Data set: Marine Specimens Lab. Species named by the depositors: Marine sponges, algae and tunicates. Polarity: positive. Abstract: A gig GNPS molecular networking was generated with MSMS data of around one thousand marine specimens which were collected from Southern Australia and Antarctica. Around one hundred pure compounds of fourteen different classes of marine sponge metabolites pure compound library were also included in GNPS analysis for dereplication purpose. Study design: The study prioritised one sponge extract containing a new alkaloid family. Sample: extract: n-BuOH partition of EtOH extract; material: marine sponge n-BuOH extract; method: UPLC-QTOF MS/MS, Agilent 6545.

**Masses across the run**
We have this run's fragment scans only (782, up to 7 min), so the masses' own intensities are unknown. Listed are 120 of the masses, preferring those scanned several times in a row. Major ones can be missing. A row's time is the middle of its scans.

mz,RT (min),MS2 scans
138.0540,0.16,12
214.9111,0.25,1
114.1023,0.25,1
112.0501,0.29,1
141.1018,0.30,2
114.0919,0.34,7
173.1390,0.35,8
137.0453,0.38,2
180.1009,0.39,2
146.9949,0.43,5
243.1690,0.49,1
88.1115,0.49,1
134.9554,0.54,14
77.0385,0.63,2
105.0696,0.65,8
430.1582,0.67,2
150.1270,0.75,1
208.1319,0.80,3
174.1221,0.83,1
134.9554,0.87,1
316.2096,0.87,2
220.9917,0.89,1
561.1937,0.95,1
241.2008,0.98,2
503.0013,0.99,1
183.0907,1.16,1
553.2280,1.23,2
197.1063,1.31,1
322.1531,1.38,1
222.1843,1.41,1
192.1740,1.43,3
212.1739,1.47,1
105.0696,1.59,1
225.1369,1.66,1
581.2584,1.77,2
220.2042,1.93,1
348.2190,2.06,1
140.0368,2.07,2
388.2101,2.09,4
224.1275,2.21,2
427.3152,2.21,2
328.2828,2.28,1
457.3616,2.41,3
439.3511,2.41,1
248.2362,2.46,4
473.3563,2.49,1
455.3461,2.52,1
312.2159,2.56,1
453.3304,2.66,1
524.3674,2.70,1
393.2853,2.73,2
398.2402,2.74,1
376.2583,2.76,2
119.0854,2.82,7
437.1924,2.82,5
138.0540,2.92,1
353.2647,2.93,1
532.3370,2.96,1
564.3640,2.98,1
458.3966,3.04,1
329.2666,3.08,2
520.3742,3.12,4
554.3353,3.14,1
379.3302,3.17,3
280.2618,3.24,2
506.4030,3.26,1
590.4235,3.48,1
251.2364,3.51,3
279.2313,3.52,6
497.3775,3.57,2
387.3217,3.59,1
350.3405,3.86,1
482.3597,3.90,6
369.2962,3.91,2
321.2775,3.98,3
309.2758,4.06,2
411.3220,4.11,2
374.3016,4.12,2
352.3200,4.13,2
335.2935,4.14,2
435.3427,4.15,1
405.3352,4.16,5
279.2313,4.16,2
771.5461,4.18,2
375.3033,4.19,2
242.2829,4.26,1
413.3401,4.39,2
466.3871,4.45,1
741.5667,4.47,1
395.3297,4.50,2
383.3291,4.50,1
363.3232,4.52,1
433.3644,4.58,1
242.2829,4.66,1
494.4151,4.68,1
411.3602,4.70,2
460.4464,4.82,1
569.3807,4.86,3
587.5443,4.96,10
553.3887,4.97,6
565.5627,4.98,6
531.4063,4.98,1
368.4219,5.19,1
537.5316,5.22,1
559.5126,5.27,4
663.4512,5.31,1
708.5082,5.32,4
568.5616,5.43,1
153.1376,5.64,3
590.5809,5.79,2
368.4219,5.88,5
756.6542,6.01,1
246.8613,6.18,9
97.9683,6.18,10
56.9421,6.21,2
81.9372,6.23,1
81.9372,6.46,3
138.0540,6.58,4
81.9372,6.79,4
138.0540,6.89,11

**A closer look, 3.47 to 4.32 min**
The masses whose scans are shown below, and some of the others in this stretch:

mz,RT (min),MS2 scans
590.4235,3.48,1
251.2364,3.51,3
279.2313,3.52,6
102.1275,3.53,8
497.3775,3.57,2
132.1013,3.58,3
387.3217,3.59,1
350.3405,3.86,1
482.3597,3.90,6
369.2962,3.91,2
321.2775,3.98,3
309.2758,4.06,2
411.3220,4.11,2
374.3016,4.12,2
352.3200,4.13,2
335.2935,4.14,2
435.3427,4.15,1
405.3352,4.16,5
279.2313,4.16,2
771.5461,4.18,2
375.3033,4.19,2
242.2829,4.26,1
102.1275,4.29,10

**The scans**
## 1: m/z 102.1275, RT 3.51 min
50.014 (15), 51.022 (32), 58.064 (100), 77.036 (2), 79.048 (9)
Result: Likely Triethylamine, CCN(CC)CC (C6H15N, [M+H]+). Class: Organonitrogen compounds.
Possible structures for C6H15N [M+H]+ (probability):
Triethylamine, CCN(CC)CC, p=0.76
not listed, p=0.24
Peak assignments:
m/z 58.064 C3H8N+ loss of C3H8

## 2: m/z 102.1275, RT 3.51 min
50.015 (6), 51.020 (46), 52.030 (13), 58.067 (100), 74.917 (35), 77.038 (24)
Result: Composition C6H16N+; not identified further. This scan alone may not settle the call. Some main peaks are unassigned, so the spectrum may be mixed.

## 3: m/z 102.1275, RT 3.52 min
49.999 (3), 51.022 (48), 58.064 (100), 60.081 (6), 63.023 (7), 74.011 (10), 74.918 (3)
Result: Ion C6H16N+, likely [M+H]+ of C6H15N; structure open. Class: Organonitrogen compounds.
Possible structures (probability):
Triethylamine, CCN(CC)CC as [M+H]+, p=0.40
trimethyl(propyl)azanium, CCC[N+](C)(C)C as [M]+, p=0.22
N,N-dimethylbutylamine, CCCCN(C)C as [M+H]+, p=0.05
diethyl(dimethyl)azanium, CC[N+](C)(C)CC as [M]+, p=0.04
not listed, p=0.29
Peak assignments:
m/z 58.064 C3H8N+ loss of C3H8
m/z 60.081 C3H10N+ loss of C3H6

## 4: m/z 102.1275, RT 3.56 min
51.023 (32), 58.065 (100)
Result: Ion C6H16N+, likely [M+H]+ of C6H15N; structure open. Class: Organonitrogen compounds.
Possible structures for C6H15N [M+H]+ (probability):
Triethylamine, CCN(CC)CC, p=0.38
1,3-Dimethylbutylamine, CC(C)CC(C)N, p=0.10
Dipropylamine, CCCNCCC, p=0.08
N,N-dimethylbutylamine, CCCCN(C)C, p=0.06
not listed, p=0.38
Peak assignments:
m/z 58.065 C3H8N+ loss of C3H8

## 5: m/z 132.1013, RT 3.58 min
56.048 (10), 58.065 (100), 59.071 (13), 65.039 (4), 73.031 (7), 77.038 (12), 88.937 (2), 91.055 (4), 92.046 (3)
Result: Composition C6H14NO2+; not identified further. This scan alone may not settle the call.
Peak assignments:
m/z 56.048 C3H6N+ loss of C3H8O2
m/z 58.065 C3H8N+ loss of C3H6O2
m/z 65.039 C5H5+

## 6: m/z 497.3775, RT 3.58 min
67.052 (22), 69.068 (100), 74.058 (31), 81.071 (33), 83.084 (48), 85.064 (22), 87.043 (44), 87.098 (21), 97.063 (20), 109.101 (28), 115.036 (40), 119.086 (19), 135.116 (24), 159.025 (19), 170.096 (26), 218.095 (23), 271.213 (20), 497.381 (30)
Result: Fragments with one fitting formula: 119.086 C9H11+, 109.101 C8H13+, 87.043 C4H7O2+, 83.084 C6H11+, 81.071 C6H9+, 69.068 C5H9+.

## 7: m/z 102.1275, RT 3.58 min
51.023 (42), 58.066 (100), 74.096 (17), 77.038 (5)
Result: Likely Triethylamine, CCN(CC)CC (C6H15N, [M+H]+). Class: Organonitrogen compounds.
Possible structures for C6H15N [M+H]+ (probability):
Triethylamine, CCN(CC)CC, p=0.76
not listed, p=0.24
Peak assignments:
m/z 58.066 C3H8N+ loss of C3H8
m/z 74.096 C4H12N+ loss of C2H4

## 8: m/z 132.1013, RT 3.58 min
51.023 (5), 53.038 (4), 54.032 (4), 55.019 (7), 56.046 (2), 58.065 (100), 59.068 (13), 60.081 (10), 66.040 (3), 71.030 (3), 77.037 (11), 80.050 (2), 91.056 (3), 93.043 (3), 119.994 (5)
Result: Ion C6H14NO2+, likely [M+H]+ of C6H13NO2; structure open.
Possible structures (probability):
Alanine betaine, CC(C(=O)[O-])[N+](C)(C)C as [M+H]+, p=0.32
(2-methoxy-2-oxoethyl)-trimethylazanium, COC(=O)C[N+](C)(C)C as [M]+, p=0.07
Beta-alanine betaine, C[N+](C)(C)CCC(=O)[O-] as [M+H]+, p=0.04
(3-hydroxy-2-oxopropyl)-trimethylazanium, C[N+](C)(C)CC(=O)CO as [M]+, p=0.04
not listed, p=0.53
Peak assignments:
m/z 51.023 C4H3+
m/z 55.019 C3H3O+
m/z 58.065 C3H8N+ loss of C3H6O2
m/z 60.081 C3H10N+ loss of C3H4O2

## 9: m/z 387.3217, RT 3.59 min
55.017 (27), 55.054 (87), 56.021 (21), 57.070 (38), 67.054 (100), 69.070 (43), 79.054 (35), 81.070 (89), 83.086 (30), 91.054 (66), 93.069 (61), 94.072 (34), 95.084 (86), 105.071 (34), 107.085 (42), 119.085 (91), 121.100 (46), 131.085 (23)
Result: Composition C26H43O2+; not identified further. This scan alone may not settle the call.
Peak assignments:
m/z 55.017 C3H3O+
m/z 55.054 C4H7+
m/z 57.070 C4H9+
m/z 67.054 C5H7+
m/z 69.070 C5H9+
m/z 79.054 C6H7+
m/z 81.070 C6H9+
m/z 83.086 C6H11+
m/z 91.054 C7H7+
m/z 93.069 C7H9+
m/z 95.084 C7H11+
m/z 105.071 C8H9+
m/z 107.085 C8H11+
m/z 119.085 C9H11+
m/z 121.100 C9H13+
m/z 131.085 C10H11+

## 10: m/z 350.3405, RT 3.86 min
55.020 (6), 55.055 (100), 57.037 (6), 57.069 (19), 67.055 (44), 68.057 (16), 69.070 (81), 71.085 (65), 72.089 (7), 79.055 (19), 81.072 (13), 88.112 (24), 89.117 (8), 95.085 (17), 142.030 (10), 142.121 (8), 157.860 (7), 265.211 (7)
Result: Ion C23H44NO+, likely [M+H]+ of C23H43NO; structure open.
Peak assignments:
m/z 55.055 C4H7+
m/z 57.069 C4H9+
m/z 67.055 C5H7+
m/z 69.070 C5H9+
m/z 71.085 C5H11+
m/z 79.055 C6H7+
m/z 88.112 C5H14N+
m/z 95.085 C7H11+

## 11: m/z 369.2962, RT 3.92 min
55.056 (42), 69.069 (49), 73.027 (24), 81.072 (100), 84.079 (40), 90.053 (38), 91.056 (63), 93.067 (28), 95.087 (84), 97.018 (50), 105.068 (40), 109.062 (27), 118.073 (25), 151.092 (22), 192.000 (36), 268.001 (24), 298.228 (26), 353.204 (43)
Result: Fragments with one fitting formula: 84.079 C5H10N+, 69.069 C5H9+.

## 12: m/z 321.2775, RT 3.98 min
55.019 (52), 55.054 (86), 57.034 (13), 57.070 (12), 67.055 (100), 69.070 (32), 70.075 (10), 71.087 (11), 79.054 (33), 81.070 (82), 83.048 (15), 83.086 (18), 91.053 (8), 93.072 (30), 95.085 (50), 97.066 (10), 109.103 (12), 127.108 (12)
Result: A weak lead: FA 21:3, C21H36O2, [M+H]+.
Peak assignments:
m/z 55.019 C3H3O+
m/z 55.054 C4H7+
m/z 57.034 C3H5O+
m/z 57.070 C4H9+
m/z 67.055 C5H7+
m/z 69.070 C5H9+
m/z 79.054 C6H7+
m/z 81.070 C6H9+
m/z 83.048 C5H7O+
m/z 83.086 C6H11+
m/z 91.053 C7H7+
m/z 95.085 C7H11+
m/z 97.066 C6H9O+

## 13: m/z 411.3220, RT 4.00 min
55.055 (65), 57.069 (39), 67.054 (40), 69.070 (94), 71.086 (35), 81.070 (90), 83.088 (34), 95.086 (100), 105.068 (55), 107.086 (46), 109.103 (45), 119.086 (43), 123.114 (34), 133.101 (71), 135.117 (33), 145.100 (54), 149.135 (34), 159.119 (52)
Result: Best ion formula, uncertain: C28H43O2+. This scan alone may not settle the call.
Possible structures (probability):
CC(C)C(C)C=CC(C)C1CCC2C3=C(CCC21C)C1(C)CCC(O)CC1=CC3=O as [M+H]+, p=0.24
Ergosterol peroxide, CC(C)C(C)C=CC(C)C1CCC2C1(C)CCC1C23C=CC2(CC(O)CCC12C)OO3 as [M+H-H2O]+, p=0.03
not listed, p=0.73
Peak assignments:
m/z 55.055 C4H7+
m/z 57.069 C4H9+
m/z 67.054 C5H7+
m/z 69.070 C5H9+
m/z 71.086 C5H11+
m/z 81.070 C6H9+
m/z 95.086 C7H11+
m/z 105.068 C8H9+
m/z 107.086 C8H11+
m/z 119.086 C9H11+
m/z 133.101 C10H13+
m/z 135.117 C10H15+
m/z 145.100 C11H13+

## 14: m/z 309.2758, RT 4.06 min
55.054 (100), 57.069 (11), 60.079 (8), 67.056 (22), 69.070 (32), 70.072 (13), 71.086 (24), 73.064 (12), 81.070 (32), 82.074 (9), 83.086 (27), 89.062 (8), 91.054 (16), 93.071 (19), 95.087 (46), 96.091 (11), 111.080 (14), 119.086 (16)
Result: Best ion formula, uncertain: C20H37O2+. This scan alone may not settle the call.
Peak assignments:
m/z 55.054 C4H7+
m/z 57.069 C4H9+
m/z 69.070 C5H9+
m/z 71.086 C5H11+
m/z 73.064 C4H9O+
m/z 81.070 C6H9+
m/z 83.086 C6H11+
m/z 91.054 C7H7+
m/z 93.071 C7H9+
m/z 95.087 C7H11+
m/z 111.080 C7H11O+ loss of C13H26O
m/z 119.086 C9H11+

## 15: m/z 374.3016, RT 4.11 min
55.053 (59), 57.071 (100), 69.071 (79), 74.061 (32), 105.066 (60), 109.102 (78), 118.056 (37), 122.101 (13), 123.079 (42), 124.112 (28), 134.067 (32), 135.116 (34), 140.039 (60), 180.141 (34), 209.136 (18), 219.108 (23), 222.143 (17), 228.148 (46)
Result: Composition C22H41NNaO2+; not identified further. Another ion of the same compound would help confirm this.
Peak assignments:
m/z 55.053 C4H7+
m/z 57.071 C4H9+
m/z 69.071 C5H9+
m/z 74.061 C3H8NO+
m/z 109.102 C8H13+
m/z 124.112 C8H14N+
m/z 135.116 C10H15+

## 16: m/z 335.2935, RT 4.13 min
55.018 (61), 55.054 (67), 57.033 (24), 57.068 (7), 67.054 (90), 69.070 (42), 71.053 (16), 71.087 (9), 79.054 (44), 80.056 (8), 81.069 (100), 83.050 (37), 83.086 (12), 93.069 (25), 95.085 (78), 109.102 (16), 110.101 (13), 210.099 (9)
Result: Composition C22H39O2+; not identified further.
Peak assignments:
m/z 55.018 C3H3O+
m/z 55.054 C4H7+
m/z 57.033 C3H5O+
m/z 67.054 C5H7+
m/z 69.070 C5H9+
m/z 79.054 C6H7+
m/z 81.069 C6H9+
m/z 83.050 C5H7O+
m/z 83.086 C6H11+
m/z 93.069 C7H9+
m/z 95.085 C7H11+
m/z 109.102 C8H13+

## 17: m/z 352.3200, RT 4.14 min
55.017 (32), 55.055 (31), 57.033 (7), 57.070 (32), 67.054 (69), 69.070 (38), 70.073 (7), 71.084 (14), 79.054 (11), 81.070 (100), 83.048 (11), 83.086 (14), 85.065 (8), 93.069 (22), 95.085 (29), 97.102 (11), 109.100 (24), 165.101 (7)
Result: Composition C22H42NO2+; not identified further.
Peak assignments:
m/z 55.017 C3H3O+
m/z 55.055 C4H7+
m/z 57.033 C3H5O+
m/z 57.070 C4H9+
m/z 67.054 C5H7+
m/z 69.070 C5H9+
m/z 79.054 C6H7+
m/z 81.070 C6H9+
m/z 83.048 C5H7O+
m/z 83.086 C6H11+
m/z 85.065 C5H9O+
m/z 93.069 C7H9+
m/z 95.085 C7H11+
m/z 97.102 C7H13+
m/z 109.100 C8H13+

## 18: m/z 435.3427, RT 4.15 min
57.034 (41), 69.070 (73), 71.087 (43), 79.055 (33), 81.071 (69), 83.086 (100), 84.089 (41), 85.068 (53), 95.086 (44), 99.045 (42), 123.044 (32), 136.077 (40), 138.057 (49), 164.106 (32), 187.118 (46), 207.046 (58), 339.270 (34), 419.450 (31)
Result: Fragments with one fitting formula: 136.077 C8H10NO+, 99.045 C5H7O2+, 95.086 C7H11+, 83.086 C6H11+, 81.071 C6H9+, 79.055 C6H7+, 71.087 C5H11+, 69.070 C5H9+, 57.034 C3H5O+.

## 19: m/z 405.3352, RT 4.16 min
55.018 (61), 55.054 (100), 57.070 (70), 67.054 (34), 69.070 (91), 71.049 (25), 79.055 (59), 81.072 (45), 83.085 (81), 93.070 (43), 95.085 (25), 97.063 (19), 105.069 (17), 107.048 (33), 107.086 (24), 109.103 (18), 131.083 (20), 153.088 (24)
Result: Best ion formula, uncertain: C26H45O3+.
Peak assignments:
m/z 55.018 C3H3O+
m/z 55.054 C4H7+
m/z 57.070 C4H9+
m/z 67.054 C5H7+
m/z 69.070 C5H9+
m/z 71.049 C4H7O+
m/z 79.055 C6H7+
m/z 83.085 C6H11+
m/z 93.070 C7H9+
m/z 95.085 C7H11+
m/z 105.069 C8H9+
m/z 107.048 C7H7O+
m/z 107.086 C8H11+
m/z 109.103 C8H13+

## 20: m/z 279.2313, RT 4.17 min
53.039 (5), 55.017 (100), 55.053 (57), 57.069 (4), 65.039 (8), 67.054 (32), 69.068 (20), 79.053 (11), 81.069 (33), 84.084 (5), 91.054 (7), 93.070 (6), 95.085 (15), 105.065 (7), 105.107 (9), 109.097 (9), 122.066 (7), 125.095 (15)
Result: Composition C18H31O2+; not identified further.
Peak assignments:
m/z 53.039 C4H5+
m/z 55.017 C3H3O+
m/z 55.053 C4H7+
m/z 57.069 C4H9+
m/z 65.039 C5H5+
m/z 67.054 C5H7+
m/z 69.068 C5H9+
m/z 79.053 C6H7+
m/z 81.069 C6H9+ loss of C12H22O2
m/z 91.054 C7H7+ loss of C11H24O2
m/z 93.070 C7H9+ loss of C11H22O2
m/z 95.085 C7H11+ loss of C11H20O2
m/z 125.095 C8H13O+ loss of C10H18O

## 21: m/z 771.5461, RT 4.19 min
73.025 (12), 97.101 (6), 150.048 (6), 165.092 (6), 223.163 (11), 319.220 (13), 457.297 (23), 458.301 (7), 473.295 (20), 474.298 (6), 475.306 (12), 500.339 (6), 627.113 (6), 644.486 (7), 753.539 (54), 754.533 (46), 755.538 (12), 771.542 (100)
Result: Precursor loses H2O to 753.539. Fragments with one fitting formula: 97.101 C7H13+.

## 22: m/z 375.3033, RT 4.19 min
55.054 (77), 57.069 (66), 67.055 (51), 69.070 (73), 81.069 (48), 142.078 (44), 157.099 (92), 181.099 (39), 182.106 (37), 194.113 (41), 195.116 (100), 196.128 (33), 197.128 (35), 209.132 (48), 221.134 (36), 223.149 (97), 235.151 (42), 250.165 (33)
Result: Composition C28H39+; not identified further. This scan alone may not settle the call.
Peak assignments:
m/z 55.054 C4H7+
m/z 57.069 C4H9+
m/z 67.055 C5H7+
m/z 69.070 C5H9+
m/z 81.069 C6H9+
m/z 195.116 C15H15+ loss of C13H24
m/z 209.132 C16H17+ loss of C12H22
m/z 221.134 C17H17+ loss of C11H22
m/z 223.149 C17H19+ loss of C11H20

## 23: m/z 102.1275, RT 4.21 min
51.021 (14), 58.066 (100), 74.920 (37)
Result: Ion C6H16N+, likely [M+H]+ of C6H15N; structure open. Class: Organonitrogen compounds.
Possible structures for C6H15N [M+H]+ (probability):
Triethylamine, CCN(CC)CC, p=0.38
1,3-Dimethylbutylamine, CC(C)CC(C)N, p=0.11
Dipropylamine, CCCNCCC, p=0.10
N,N-dimethylbutylamine, CCCCN(C)C, p=0.06
not listed, p=0.35
Peak assignments:
m/z 58.066 C3H8N+ loss of C3H8

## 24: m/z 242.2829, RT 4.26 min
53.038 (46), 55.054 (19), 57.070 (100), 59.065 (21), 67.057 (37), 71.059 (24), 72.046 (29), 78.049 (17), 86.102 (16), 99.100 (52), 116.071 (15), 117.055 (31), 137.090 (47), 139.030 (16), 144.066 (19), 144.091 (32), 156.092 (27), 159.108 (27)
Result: Best ion formula, uncertain: C16H36N+. Some main peaks are unassigned, so the spectrum may be mixed.

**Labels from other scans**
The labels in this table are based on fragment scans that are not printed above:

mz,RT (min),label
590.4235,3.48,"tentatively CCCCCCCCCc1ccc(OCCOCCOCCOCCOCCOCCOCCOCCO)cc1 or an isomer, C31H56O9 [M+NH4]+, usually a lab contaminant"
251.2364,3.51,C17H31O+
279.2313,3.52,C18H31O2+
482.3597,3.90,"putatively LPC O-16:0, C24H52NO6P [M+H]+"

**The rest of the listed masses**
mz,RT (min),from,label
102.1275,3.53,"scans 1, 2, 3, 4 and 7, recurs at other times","likely Triethylamine, C6H15N [M+H]+, usually a lab contaminant (perhaps background, or a peak's tail)"
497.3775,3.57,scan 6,unassigned
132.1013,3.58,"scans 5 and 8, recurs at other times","probably C6H13NO2 [M+H]+ (perhaps background, or a peak's tail)"
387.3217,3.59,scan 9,probably C26H43O2+
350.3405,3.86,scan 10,probably C23H43NO [M+H]+
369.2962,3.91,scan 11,unassigned
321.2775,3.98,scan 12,"tentatively FA 21:3, C21H36O2 [M+H]+"
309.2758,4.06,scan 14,tentatively C20H37O2+
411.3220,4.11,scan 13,tentatively C28H43O2+
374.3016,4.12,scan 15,probably C22H41NNaO2+
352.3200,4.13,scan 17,C22H42NO2+
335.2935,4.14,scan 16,C22H39O2+
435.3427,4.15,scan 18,unassigned
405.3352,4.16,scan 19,tentatively C26H45O3+
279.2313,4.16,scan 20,C18H31O2+
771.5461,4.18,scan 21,unassigned
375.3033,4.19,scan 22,probably C28H39+
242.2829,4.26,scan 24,tentatively C16H36N+ (the spectrum may be mixed)
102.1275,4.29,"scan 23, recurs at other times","probably C6H15N [M+H]+ (perhaps background, or a peak's tail)"